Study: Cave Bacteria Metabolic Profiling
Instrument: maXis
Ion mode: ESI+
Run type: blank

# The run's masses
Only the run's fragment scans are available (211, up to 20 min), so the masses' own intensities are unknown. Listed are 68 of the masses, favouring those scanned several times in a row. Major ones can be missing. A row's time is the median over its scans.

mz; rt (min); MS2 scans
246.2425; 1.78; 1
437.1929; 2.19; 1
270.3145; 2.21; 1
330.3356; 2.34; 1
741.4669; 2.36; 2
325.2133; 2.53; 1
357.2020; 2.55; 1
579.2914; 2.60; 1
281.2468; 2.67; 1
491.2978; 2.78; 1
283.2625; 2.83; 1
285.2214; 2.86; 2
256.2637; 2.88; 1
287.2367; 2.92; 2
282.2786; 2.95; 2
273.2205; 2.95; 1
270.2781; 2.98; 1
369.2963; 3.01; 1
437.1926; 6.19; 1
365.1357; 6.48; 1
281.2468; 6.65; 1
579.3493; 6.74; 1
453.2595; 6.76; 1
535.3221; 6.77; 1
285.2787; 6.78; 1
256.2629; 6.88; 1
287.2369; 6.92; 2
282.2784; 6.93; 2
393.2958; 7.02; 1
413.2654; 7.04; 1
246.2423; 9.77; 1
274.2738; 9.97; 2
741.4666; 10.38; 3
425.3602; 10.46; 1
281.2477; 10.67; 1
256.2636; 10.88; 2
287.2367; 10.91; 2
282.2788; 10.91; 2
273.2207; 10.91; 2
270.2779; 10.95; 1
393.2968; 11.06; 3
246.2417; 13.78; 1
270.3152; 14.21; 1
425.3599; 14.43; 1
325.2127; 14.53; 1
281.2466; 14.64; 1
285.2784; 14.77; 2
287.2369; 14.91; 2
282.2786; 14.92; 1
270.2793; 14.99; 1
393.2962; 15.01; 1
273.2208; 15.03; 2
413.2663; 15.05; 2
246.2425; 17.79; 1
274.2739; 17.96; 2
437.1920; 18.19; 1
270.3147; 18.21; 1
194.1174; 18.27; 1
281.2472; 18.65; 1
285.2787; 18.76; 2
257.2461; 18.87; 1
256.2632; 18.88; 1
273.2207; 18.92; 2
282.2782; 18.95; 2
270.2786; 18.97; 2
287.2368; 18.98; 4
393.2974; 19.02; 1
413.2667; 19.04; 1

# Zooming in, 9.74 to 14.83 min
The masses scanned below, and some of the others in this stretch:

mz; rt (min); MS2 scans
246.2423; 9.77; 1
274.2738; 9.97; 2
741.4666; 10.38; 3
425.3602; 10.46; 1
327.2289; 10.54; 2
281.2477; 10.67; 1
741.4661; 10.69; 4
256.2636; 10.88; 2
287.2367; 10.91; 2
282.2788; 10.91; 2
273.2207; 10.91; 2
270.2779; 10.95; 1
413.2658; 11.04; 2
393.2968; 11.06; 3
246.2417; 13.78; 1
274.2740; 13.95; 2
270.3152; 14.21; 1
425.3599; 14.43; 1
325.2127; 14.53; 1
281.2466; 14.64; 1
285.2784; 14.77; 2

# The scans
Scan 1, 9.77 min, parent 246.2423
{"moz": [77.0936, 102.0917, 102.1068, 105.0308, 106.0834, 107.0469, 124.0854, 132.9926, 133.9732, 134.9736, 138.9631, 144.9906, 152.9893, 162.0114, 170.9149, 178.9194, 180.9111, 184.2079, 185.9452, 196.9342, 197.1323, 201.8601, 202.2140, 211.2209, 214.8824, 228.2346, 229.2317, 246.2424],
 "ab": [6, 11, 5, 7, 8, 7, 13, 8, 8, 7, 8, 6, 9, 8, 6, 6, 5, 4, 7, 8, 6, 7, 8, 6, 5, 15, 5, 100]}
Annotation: Tentative composition C14H32NO2+.

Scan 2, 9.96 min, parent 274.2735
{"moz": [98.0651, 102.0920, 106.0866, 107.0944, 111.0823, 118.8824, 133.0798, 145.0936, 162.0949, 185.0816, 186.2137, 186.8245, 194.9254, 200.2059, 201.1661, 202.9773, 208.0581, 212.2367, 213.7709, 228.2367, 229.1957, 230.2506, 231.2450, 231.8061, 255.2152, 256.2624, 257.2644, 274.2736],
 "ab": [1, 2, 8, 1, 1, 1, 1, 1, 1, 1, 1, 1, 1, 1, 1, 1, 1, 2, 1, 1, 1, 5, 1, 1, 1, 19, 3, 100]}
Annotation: C16H36NO2+; most likely C16H35NO2 as [M+H]+. No structure assigned. Estimated probability 0.86.
Structure candidates, most likely first: Palmitic acid, CCCCCCCCCCCCCCCC(=O)O as [M+NH4]+: 0.09; Lauryldiethanolamine, CCCCCCCCCCCCN(CCO)CCO as [M+H]+: 0.05; other: 0.86
Peak assignments: m/z 102.0920 C5H12NO+ (loss of C11H24O); m/z 106.0866 C4H12NO2+ (loss of C12H24); m/z 111.0823 C7H11O+; m/z 212.2367 C14H30N+ (loss of C2H6O2); m/z 230.2506 C14H32NO+ (loss of C2H4O); m/z 256.2624 C16H34NO+ (loss of H2O); m/z 274.2736 C16H36NO2+ (precursor)

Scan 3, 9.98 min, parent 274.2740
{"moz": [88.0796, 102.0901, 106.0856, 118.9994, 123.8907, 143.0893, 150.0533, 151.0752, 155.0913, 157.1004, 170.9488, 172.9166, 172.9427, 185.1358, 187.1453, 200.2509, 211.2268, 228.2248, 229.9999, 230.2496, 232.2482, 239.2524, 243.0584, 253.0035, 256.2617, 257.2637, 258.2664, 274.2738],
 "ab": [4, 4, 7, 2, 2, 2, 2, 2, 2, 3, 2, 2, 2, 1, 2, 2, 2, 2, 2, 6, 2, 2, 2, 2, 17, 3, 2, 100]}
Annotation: The ion is C16H36NO2+.

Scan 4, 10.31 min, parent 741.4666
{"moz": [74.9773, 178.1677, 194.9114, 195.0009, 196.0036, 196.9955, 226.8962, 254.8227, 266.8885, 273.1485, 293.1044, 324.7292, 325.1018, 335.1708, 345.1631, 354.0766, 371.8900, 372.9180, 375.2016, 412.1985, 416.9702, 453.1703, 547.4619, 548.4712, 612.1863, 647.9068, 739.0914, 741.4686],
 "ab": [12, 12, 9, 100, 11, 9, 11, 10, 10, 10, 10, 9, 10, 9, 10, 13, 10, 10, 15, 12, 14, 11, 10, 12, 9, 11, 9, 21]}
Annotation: Tentative composition C38H71NaO10P+.
Peak assignments: m/z 196.9955 C6H7NaO4P+; m/z 741.4686 C38H71NaO10P+ (precursor)

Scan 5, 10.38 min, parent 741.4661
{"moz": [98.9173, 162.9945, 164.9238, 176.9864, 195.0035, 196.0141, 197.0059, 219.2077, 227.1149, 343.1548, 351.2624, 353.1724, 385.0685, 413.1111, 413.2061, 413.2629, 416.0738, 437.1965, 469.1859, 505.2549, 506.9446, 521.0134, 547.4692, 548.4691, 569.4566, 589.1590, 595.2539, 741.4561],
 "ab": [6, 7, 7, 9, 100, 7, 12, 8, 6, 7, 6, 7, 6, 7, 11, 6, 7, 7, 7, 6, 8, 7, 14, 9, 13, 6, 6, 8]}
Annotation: Tentative composition C38H71NaO10P+.

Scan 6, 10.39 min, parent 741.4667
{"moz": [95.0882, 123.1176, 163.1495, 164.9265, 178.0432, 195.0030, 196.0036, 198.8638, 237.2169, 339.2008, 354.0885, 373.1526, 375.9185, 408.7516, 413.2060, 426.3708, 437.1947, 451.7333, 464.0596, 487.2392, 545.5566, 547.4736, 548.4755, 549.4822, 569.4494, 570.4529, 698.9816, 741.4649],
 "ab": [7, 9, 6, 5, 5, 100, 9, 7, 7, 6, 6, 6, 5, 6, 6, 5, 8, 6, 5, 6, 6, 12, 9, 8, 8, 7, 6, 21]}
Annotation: Tentative composition C38H71NaO10P+.
Peak assignments: m/z 123.1176 C9H15+; m/z 163.1495 C12H19+; m/z 195.0030 C3H9NaO6P+; m/z 237.2169 C14H30NaO+; m/z 487.2392 C22H41NaO8P+; m/z 741.4649 C38H71NaO10P+ (precursor)

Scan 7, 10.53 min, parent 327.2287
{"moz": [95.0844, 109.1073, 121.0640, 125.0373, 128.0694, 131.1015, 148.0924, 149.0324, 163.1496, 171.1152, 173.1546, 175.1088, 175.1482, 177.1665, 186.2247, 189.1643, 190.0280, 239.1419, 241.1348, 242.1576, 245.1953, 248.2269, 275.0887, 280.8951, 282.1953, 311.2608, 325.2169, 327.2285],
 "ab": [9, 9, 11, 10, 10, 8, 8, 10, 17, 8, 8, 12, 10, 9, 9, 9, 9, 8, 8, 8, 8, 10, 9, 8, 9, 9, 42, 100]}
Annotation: Small ions: 163.1496 C12H19+. No formula scored well. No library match.

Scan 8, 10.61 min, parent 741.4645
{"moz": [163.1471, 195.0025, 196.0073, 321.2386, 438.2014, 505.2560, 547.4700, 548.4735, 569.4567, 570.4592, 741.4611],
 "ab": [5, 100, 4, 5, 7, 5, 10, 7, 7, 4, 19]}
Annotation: Tentative composition C38H71NaO10P+.
Peak assignments: m/z 195.0025 C3H9NaO6P+; m/z 321.2386 C18H34NaO3+; m/z 741.4611 C38H71NaO10P+ (precursor)

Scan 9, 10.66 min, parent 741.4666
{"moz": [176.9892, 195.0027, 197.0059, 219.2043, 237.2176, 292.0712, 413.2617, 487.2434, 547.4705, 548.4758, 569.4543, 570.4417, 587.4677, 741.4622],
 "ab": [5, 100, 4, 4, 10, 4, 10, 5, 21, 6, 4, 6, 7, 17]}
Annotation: C38H71NaO10P+; most likely C38H71O10P as [M+Na]+. No structure assigned. Estimated probability 0.87. Likely class: Glycerophospholipids.
Peak assignments: m/z 195.0027 C3H9NaO6P+; m/z 237.2176 C14H30NaO+; m/z 741.4622 C38H71NaO10P+ (precursor)

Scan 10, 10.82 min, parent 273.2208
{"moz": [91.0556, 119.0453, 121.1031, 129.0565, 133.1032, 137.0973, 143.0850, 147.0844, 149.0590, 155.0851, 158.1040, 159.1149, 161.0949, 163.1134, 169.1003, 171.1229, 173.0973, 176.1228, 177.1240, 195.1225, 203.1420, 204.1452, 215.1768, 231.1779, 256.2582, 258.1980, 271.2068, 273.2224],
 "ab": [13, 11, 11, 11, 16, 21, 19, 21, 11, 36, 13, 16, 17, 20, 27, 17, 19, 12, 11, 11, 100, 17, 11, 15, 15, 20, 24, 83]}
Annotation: Tentative composition C19H29O+.

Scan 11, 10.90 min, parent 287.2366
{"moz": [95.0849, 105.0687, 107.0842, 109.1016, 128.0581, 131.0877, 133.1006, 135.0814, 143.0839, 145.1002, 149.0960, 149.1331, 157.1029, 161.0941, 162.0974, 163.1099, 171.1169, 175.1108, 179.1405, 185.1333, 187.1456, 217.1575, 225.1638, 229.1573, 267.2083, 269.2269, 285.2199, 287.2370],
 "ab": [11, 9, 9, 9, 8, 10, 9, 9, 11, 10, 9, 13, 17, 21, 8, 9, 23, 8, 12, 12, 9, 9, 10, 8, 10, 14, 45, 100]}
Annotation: The ion is C20H31O+. Estimated probability 1.00.
Peak assignments: m/z 95.0849 C7H11+ (loss of C13H20O); m/z 105.0687 C8H9+ (loss of C12H22O); m/z 107.0842 C8H11+ (loss of C12H20O); m/z 109.1016 C8H13+ (loss of C12H18O); m/z 133.1006 C10H13+ (loss of C10H18O); m/z 135.0814 C9H11O+ (loss of C11H20); m/z 143.0839 C11H11+ (loss of C9H20O); m/z 145.1002 C11H13+ (loss of C9H18O); m/z 149.0960 C10H13O+ (loss of C10H18); m/z 149.1331 C11H17+ (loss of C9H14O); m/z 157.1029 C12H13+ (loss of C8H18O); m/z 171.1169 C13H15+ (loss of C7H16O); m/z 175.1108 C12H15O+ (loss of C8H16); m/z 185.1333 C14H17+ (loss of C6H14O); m/z 217.1575 C15H21O+ (loss of C5H10); m/z 225.1638 C17H21+; m/z 229.1573 C16H21O+ (loss of C4H10); m/z 269.2269 C20H29+ (loss of H2O); m/z 287.2370 C20H31O+ (precursor)

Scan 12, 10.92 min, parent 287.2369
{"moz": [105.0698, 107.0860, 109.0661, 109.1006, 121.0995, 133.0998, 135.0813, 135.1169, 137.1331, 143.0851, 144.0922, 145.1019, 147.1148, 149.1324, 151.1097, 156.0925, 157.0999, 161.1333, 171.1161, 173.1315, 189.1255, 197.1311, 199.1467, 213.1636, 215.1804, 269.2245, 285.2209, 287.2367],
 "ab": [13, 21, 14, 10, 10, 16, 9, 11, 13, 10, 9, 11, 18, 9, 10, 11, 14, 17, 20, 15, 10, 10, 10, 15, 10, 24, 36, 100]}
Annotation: The ion is C20H31O+. Estimated probability 1.00.
Peak assignments: m/z 105.0698 C8H9+ (loss of C12H22O); m/z 107.0860 C8H11+ (loss of C12H20O); m/z 109.0661 C7H9O+ (loss of C13H22); m/z 109.1006 C8H13+ (loss of C12H18O); m/z 121.0995 C9H13+ (loss of C11H18O); m/z 133.0998 C10H13+ (loss of C10H18O); m/z 135.0813 C9H11O+ (loss of C11H20); m/z 135.1169 C10H15+ (loss of C10H16O); m/z 137.1331 C10H17+ (loss of C10H14O); m/z 143.0851 C11H11+ (loss of C9H20O); m/z 145.1019 C11H13+ (loss of C9H18O); m/z 149.1324 C11H17+ (loss of C9H14O); m/z 157.0999 C12H13+ (loss of C8H18O); m/z 161.1333 C12H17+ (loss of C8H14O); m/z 171.1161 C13H15+ (loss of C7H16O); m/z 173.1315 C13H17+ (loss of C7H14O); m/z 189.1255 C13H17O+ (loss of C7H14); m/z 199.1467 C15H19+ (loss of C5H12O); m/z 213.1636 C16H21+ (loss of C4H10O); m/z 215.1804 C16H23+ (loss of C4H8O); m/z 269.2245 C20H29+ (loss of H2O); m/z 287.2367 C20H31O+ (precursor)

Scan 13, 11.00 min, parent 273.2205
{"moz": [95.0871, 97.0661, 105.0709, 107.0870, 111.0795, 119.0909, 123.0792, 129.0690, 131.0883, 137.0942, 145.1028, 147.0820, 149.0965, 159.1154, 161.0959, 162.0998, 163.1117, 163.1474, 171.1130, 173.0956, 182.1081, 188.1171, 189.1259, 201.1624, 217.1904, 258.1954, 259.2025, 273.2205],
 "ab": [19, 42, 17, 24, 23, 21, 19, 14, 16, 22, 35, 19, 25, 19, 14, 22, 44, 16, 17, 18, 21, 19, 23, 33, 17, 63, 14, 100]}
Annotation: Tentative composition C19H29O+. Estimated probability 0.66.
Structure candidates for C19H28O [M+H]+, most likely first: 5a-Androst-3-en-17-one, CC12CCC3C(CCC4C=CCCC43C)C1CCC2=O: 0.23; other: 0.77
Peak assignments: m/z 95.0871 C7H11+ (loss of C12H18O); m/z 97.0661 C6H9O+ (loss of C13H20); m/z 105.0709 C8H9+ (loss of C11H20O); m/z 107.0870 C8H11+ (loss of C11H18O); m/z 111.0795 C7H11O+ (loss of C12H18); m/z 123.0792 C8H11O+ (loss of C11H18); m/z 129.0690 C10H9+ (loss of C9H20O); m/z 145.1028 C11H13+ (loss of C8H16O); m/z 147.0820 C10H11O+ (loss of C9H18); m/z 149.0965 C10H13O+ (loss of C9H16); m/z 159.1154 C12H15+ (loss of C7H14O); m/z 161.0959 C11H13O+ (loss of C8H16); m/z 163.1117 C11H15O+ (loss of C8H14); m/z 163.1474 C12H19+ (loss of C7H10O); m/z 173.0956 C12H13O+ (loss of C7H16); m/z 189.1259 C13H17O+ (loss of C6H12); m/z 201.1624 C15H21+ (loss of C4H8O); m/z 273.2205 C19H29O+ (precursor)

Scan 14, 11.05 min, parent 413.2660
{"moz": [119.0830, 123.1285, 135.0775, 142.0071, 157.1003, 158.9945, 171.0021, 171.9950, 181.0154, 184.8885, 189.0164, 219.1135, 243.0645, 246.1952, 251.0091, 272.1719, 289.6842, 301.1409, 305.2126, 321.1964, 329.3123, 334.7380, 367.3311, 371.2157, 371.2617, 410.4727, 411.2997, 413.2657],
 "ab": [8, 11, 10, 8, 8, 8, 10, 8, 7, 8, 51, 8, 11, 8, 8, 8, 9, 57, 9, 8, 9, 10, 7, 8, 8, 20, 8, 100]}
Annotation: Tentatively Diisooctyl phthalate, CC(C)CCCCCOC(=O)c1ccccc1C(=O)OCCCCCC(C)C or a related isomer (C24H38O4, [M+Na]+).

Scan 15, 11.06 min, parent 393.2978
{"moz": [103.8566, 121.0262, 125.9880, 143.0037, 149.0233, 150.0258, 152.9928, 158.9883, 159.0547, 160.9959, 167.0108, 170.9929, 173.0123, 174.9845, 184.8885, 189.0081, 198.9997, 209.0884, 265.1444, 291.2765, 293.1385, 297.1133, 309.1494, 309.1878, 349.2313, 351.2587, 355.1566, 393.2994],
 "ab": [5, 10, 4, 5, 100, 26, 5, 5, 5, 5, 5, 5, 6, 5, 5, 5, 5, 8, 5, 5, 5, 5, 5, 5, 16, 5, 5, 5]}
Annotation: Tentative composition C22H42NaO4+. A better scan would help confirm this.

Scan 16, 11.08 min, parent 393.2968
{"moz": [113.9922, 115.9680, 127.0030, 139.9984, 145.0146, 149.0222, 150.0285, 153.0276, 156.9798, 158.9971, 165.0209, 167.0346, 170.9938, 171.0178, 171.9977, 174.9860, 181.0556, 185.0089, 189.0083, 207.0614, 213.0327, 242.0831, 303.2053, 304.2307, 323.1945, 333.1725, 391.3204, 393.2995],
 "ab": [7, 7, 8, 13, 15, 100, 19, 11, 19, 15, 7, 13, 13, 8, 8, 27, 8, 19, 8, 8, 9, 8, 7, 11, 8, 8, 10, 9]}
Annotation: Tentative composition C22H42NaO4+. A better scan would help confirm this. Much of the strong signal is not assigned to this ion.

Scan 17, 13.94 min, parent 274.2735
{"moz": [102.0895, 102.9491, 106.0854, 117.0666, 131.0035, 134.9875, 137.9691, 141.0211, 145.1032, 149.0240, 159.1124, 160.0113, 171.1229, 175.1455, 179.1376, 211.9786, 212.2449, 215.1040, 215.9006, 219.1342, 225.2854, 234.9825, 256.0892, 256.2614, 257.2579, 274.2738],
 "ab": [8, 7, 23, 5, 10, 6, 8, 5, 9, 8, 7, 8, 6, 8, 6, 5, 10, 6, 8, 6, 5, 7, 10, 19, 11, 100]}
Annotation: Tentative composition C16H36NO2+.

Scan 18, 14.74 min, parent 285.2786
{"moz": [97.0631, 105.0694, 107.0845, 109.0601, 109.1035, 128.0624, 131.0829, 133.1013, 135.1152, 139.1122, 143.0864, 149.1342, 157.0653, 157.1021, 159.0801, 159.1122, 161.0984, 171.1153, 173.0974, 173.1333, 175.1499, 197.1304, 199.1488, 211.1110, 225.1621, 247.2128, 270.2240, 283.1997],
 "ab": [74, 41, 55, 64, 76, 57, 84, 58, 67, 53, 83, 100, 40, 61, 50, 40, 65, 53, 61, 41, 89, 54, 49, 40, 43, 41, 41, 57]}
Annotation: Tentative composition C18H37O2+. A better scan would help confirm this. Much of the strong signal is not assigned to this ion.

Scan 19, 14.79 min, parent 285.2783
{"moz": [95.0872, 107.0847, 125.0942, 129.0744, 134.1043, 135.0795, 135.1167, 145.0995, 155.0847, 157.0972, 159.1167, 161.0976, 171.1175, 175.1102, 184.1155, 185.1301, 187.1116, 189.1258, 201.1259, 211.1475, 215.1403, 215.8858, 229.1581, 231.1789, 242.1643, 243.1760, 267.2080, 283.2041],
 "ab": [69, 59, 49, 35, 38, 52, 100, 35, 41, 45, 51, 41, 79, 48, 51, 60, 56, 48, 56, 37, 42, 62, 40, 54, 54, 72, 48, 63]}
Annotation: Tentative composition C18H37O2+. Much of the strong signal is not assigned to this ion.

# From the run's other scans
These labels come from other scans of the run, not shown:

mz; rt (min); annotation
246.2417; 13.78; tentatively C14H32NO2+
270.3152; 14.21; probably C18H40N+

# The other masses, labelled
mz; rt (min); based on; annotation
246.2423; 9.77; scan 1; tentatively C14H32NO2+
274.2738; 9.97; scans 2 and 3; probably C16H35NO2 [M+H]+
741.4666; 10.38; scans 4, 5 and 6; tentatively C38H71NaO10P+
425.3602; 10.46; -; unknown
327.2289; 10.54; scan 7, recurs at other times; unknown (perhaps background, or a peak's tail)
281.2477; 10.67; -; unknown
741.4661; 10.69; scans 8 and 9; probably C38H71O10P [M+Na]+
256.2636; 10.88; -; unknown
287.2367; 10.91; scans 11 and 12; C20H31O+
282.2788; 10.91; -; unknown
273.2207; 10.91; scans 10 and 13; tentatively C19H29O+
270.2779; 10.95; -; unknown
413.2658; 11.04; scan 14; tentatively Diisooctyl phthalate or an isomer, C24H38O4 [M+Na]+, usually a lab contaminant
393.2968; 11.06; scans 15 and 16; tentatively C22H42NaO4+
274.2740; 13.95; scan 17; tentatively C16H36NO2+
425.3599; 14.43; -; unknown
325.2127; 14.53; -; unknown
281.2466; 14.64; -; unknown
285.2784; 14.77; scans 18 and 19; tentatively C18H37O2+ (the spectrum may be mixed)